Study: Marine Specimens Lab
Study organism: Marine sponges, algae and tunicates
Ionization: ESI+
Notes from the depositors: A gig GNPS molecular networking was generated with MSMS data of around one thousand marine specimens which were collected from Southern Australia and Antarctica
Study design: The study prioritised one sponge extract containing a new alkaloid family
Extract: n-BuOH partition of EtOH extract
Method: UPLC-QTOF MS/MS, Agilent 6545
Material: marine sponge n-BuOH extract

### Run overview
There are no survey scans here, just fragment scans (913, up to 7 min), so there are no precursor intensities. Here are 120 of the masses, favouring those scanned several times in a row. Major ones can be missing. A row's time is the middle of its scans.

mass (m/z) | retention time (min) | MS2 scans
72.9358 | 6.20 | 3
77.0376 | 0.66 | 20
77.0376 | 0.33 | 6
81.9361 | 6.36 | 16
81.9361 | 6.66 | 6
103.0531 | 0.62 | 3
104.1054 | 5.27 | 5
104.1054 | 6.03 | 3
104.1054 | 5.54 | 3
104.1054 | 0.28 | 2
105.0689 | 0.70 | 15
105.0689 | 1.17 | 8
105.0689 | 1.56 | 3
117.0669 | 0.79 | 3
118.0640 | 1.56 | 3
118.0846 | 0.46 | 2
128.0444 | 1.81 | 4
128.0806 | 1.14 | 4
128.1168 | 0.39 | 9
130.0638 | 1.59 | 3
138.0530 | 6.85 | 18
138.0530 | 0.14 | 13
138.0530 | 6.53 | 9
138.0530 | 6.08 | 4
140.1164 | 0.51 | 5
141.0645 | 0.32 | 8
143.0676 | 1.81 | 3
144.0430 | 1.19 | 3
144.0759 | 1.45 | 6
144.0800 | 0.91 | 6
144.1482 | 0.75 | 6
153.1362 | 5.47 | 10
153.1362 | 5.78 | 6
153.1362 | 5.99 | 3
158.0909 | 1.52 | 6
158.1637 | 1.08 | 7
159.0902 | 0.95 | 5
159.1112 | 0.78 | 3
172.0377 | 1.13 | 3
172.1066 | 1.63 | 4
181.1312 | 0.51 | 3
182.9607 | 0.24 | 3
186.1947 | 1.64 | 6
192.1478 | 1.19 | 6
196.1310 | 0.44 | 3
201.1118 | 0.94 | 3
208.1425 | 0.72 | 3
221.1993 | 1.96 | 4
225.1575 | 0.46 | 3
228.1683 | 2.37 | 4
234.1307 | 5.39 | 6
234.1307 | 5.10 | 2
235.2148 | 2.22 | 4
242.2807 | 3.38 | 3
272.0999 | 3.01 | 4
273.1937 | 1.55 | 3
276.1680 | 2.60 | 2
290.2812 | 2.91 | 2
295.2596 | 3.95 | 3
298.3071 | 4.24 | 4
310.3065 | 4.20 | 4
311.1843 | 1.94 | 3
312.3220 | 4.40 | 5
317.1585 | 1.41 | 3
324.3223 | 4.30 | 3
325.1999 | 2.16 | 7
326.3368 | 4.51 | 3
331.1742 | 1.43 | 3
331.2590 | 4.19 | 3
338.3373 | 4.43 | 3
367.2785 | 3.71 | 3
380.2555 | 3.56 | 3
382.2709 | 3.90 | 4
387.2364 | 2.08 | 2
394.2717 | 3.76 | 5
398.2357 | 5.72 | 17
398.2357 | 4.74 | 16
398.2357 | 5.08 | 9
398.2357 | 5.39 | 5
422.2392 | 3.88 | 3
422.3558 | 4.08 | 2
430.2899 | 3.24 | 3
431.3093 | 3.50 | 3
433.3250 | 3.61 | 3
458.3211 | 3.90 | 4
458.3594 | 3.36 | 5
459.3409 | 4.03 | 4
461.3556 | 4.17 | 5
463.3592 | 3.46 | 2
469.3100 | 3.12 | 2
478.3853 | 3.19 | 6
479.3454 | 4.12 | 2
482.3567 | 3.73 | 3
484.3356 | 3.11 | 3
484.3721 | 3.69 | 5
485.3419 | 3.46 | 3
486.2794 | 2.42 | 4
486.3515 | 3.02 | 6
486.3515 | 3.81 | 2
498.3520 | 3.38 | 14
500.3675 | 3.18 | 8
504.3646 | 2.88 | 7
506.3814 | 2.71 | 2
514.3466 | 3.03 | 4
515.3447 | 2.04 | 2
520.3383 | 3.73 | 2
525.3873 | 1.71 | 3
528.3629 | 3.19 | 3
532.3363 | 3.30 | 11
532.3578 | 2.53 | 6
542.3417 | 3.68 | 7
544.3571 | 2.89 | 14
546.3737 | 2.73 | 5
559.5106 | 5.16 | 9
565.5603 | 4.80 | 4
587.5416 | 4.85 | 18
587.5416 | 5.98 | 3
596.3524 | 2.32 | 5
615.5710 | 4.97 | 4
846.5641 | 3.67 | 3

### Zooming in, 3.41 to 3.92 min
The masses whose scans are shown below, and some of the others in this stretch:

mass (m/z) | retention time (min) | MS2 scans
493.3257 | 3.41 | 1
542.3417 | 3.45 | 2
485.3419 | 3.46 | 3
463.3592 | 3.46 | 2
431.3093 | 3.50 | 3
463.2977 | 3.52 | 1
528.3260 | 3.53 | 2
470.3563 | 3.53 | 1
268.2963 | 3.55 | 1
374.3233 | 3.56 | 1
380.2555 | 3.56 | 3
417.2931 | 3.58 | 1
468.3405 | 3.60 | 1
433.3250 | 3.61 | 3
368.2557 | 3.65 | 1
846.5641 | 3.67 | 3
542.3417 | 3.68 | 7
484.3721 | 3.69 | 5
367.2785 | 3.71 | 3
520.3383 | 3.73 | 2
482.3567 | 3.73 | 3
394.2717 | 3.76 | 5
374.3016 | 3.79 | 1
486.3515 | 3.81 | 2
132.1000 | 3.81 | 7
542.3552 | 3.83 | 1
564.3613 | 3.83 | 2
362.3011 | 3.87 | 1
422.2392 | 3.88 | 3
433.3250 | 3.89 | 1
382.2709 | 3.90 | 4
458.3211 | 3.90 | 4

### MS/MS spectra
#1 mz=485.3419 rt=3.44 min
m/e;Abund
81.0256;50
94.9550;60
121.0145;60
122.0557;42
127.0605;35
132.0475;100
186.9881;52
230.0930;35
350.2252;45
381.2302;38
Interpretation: Ion formula C25H50NaO7+; adduct and structure open. Another ion of the same compound would help confirm this.

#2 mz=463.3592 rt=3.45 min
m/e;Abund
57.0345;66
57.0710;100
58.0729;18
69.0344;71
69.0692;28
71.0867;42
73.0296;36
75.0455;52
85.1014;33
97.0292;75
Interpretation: C25H51O7+; most likely C25H50O7 as [M+H]+. No structure assigned.
Chance of each structure for C25H50O7 [M+H]+:
sacrotride A, CCCCCCC(C)CCCCCCCCCOCC(O)COC1C(O)C(O)C(O)C1O, p=0.20
CC(C)CCCCCCCCCCCCCCOCC(O)COC1C(O)C(O)C(O)C1O, p=0.09
CCCCCCCCCCCCCCCCCOCC(O)COC1C(O)C(O)C(O)C1O (in silico), p=0.03
none of these, p=0.68
Annotated peaks:
97.0292: C5H5O2+
85.1014: C6H13+
75.0455: C3H7O2+
73.0296: C3H5O2+
71.0867: C5H11+
69.0692: C5H9+
69.0344: C4H5O+
57.0710: C4H9+
57.0345: C3H5O+

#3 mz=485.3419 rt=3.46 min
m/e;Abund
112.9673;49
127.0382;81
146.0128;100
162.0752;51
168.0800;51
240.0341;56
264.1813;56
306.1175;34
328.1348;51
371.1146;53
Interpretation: Elutes with scan 2, and together they fit one molecule, C25H50O7, as [M+H]+ there and [M+Na]+ here. So this ion is probably C25H50NaO7+.

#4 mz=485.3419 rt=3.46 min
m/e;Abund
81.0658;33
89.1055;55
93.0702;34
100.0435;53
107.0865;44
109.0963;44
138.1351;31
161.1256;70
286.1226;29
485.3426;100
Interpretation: Comes out with scan 2, and together they fit one molecule, C25H50O7, as [M+H]+ there and [M+Na]+ here. From this scan alone: Low-mass fragments fit 107.0865 C8H11+, 93.0702 C7H9+. No confident formula. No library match.

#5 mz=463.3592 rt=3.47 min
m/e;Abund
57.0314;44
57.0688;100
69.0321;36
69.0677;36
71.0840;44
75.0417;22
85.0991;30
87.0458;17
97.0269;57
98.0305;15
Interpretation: C25H51O7+; most likely C25H50O7 as [M+H]+. No structure assigned. A better scan would help confirm this.
Chance of each structure for C25H50O7 [M+H]+:
sacrotride A, CCCCCCC(C)CCCCCCCCCOCC(O)COC1C(O)C(O)C(O)C1O, p=0.16
CC(C)CCCCCCCCCCCCCCOCC(O)COC1C(O)C(O)C(O)C1O, p=0.07
none of these, p=0.77
Annotated peaks:
97.0269: C5H5O2+
71.0840: C5H11+
69.0321: C4H5O+
57.0688: C4H9+

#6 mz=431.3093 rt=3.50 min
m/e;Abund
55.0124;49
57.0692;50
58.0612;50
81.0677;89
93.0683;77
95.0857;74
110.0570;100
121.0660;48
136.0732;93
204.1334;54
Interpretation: Low-mass fragments fit 95.0857 C7H11+, 57.0692 C4H9+. No confident formula. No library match.

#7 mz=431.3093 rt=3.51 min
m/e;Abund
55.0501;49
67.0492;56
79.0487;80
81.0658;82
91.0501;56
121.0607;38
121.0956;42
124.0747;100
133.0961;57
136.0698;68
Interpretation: Ion formula probably C22H43N2O6+. This spectrum alone may not be enough to confirm it.

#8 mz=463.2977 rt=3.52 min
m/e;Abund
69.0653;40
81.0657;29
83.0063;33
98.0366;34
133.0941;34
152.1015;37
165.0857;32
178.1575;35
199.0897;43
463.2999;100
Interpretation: Ion formula probably C25H44NaO6+. Another ion of the same compound would help confirm this. Much of the strong signal is not assigned to this ion.

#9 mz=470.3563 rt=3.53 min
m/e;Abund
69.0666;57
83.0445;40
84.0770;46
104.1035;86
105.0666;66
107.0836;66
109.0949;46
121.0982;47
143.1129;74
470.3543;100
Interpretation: No confident formula. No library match.

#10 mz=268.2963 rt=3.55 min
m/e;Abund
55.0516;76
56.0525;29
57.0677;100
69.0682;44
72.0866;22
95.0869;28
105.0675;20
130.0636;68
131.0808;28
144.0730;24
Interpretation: No confident formula. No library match.

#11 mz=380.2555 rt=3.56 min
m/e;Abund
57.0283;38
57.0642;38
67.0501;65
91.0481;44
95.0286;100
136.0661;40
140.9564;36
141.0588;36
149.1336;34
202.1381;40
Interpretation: Low-mass fragments fit 149.1336 C11H17+. No confident formula. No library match.

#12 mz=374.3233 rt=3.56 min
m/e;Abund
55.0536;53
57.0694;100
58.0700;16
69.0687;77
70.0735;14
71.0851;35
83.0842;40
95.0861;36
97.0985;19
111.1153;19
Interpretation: Ion formula probably C21H44NO4+.
Annotated peaks:
111.1153: C8H15+
95.0861: C7H11+
83.0842: C6H11+
71.0851: C5H11+
69.0687: C5H9+
57.0694: C4H9+
55.0536: C4H7+

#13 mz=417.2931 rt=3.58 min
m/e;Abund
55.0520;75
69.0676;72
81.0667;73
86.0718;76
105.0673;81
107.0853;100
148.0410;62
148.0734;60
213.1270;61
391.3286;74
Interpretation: Low-mass fragments fit 107.0853 C8H11+. No confident formula. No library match.

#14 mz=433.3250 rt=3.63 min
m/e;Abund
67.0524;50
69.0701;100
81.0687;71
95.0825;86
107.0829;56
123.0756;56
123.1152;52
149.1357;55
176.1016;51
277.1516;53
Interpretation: Low-mass fragments fit 69.0701 C5H9+. No confident formula. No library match.

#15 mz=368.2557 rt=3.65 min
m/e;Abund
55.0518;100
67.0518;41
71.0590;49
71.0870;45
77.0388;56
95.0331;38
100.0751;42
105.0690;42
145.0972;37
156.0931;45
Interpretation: Low-mass fragments fit 77.0388 C6H5+, 71.0590 C3H7N2+. No confident formula. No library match.

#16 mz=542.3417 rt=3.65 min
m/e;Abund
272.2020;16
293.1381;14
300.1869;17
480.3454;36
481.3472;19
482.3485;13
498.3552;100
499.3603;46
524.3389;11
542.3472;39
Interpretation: Precursor loses CO2 to 498.3552. No confident formula. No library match.

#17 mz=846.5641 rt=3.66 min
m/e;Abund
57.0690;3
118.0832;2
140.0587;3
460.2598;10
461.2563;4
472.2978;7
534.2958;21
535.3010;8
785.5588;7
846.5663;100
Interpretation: Low-mass fragments fit 57.0690 C4H9+. No confident formula. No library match.

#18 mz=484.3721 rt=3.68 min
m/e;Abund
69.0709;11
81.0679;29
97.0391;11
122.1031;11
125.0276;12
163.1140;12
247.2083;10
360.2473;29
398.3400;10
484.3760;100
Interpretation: Low-mass fragments fit 69.0709 C5H9+. No confident formula. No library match.

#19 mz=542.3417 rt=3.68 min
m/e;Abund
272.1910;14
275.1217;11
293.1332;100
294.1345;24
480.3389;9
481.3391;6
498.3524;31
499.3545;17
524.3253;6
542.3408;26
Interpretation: Precursor loses CO2 to 498.3524. No confident formula. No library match.

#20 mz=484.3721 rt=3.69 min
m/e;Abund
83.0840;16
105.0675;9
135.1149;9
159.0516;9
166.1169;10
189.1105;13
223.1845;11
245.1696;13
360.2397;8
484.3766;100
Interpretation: Low-mass fragments fit 83.0840 C6H11+. No confident formula. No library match.

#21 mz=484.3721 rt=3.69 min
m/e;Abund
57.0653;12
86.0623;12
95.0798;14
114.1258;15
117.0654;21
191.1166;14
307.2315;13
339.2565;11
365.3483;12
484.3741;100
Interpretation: No confident formula. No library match.

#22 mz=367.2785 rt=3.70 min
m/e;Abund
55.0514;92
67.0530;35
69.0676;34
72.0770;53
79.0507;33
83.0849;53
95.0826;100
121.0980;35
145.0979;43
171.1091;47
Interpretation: Low-mass fragments fit 83.0849 C6H11+. No confident formula. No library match.

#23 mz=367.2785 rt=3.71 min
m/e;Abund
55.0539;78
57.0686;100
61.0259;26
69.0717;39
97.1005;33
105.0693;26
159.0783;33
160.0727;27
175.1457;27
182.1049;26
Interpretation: Low-mass fragments fit 97.1005 C7H13+, 57.0686 C4H9+, 55.0539 C4H7+. No confident formula. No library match.

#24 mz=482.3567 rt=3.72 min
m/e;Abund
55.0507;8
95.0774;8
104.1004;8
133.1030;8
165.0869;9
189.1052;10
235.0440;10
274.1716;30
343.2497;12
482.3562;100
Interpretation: Ion formula C24H53NO6P+; adduct and structure open. A better scan would help confirm this.

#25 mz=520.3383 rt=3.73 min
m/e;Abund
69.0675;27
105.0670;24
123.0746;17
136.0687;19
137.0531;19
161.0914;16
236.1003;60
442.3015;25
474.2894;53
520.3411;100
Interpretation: No confident formula. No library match.

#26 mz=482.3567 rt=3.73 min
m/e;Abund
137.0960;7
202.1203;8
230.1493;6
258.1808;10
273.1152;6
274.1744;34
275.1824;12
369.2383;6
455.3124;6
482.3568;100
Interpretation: Ion formula probably C24H53NO6P+. A better scan would help confirm this.

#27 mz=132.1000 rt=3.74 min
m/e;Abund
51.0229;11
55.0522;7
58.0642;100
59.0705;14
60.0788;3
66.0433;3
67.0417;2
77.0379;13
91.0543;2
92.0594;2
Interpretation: Low-mass fragments fit 58.0642 C3H8N+. No confident formula. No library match.

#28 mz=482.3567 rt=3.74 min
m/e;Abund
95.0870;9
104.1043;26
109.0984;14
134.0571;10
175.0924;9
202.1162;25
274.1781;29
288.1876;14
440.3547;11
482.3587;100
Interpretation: Ion formula C24H53NO6P+; adduct and structure open. A better scan would help confirm this.

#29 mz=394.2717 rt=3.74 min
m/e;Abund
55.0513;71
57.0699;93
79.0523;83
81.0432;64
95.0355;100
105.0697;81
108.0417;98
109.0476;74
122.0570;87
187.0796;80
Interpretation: Low-mass fragments fit 105.0697 C8H9+, 57.0699 C4H9+. No confident formula. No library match.

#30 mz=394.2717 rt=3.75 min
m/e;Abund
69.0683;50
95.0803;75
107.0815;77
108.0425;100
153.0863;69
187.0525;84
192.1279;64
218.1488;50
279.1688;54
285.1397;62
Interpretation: Low-mass fragments fit 69.0683 C5H9+. No confident formula. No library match.

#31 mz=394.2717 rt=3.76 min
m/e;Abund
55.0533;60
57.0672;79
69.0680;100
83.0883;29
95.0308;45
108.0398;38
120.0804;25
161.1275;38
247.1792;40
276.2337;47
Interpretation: Ion formula probably C26H36NO2+. Much of the strong signal is not assigned to this ion.

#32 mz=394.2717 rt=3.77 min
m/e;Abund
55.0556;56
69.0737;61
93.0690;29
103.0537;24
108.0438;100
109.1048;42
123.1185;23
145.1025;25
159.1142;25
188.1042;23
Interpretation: Low-mass fragments fit 55.0556 C4H7+. No confident formula. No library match.

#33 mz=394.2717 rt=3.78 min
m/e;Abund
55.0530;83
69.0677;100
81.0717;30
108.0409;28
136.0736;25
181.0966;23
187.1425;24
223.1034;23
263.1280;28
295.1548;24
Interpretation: Low-mass fragments fit 55.0530 C4H7+. No confident formula. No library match.

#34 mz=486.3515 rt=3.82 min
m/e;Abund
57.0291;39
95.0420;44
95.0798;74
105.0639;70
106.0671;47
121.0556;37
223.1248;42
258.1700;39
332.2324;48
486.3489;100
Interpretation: No confident formula. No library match.

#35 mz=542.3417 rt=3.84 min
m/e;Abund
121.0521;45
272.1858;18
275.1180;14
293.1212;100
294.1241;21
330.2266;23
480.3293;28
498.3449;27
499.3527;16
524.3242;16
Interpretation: Candidate ion formulas, none certain: C27H48N3O8+, score 0.08. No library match.

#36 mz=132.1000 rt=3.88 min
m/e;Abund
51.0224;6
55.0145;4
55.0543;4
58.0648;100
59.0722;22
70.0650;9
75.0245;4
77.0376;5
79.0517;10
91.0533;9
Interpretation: C6H14NO2+; most likely C6H13NO2 as [M+H]+. No structure assigned.
Annotated peaks:
70.0650: C4H8N+
58.0648: C3H8N+
55.0543: C4H7+
51.0224: C4H3+

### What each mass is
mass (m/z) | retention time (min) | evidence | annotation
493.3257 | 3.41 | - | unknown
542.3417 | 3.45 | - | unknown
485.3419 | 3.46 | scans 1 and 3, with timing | probably [M+Na]+ of the molecule that gives 463.3592 (C25H50O7)
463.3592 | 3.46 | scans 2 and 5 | probably C25H50O7 [M+H]+
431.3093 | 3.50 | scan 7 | tentatively C22H43N2O6+
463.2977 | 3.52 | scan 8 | tentatively C25H44NaO6+ (the spectrum may be mixed)
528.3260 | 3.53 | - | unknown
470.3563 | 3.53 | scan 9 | unknown
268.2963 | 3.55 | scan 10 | unknown
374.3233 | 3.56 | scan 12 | tentatively C21H44NO4+
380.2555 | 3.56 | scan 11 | unknown
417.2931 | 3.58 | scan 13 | unknown
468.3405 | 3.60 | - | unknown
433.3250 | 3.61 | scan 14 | unknown
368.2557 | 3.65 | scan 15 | unknown
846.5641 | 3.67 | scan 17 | unknown
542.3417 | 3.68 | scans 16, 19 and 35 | unknown
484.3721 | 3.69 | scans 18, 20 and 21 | unknown
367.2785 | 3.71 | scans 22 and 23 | unknown
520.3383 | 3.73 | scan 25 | unknown
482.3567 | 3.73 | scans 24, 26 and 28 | probably C24H53NO6P+
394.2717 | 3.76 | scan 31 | tentatively C26H36NO2+ (the spectrum may be mixed)
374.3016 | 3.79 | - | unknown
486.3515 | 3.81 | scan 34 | unknown
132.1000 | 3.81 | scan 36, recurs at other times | probably C6H13NO2 [M+H]+ (perhaps background, or a peak's tail)
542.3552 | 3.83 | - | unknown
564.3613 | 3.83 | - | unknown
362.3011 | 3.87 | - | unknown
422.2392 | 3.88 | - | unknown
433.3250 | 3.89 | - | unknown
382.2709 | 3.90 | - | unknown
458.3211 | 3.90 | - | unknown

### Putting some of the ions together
- At 3.46 min, 2 masses probably come from one molecule, C25H50O7: 463.3592 [M+H]+ and 485.3419 [M+Na]+.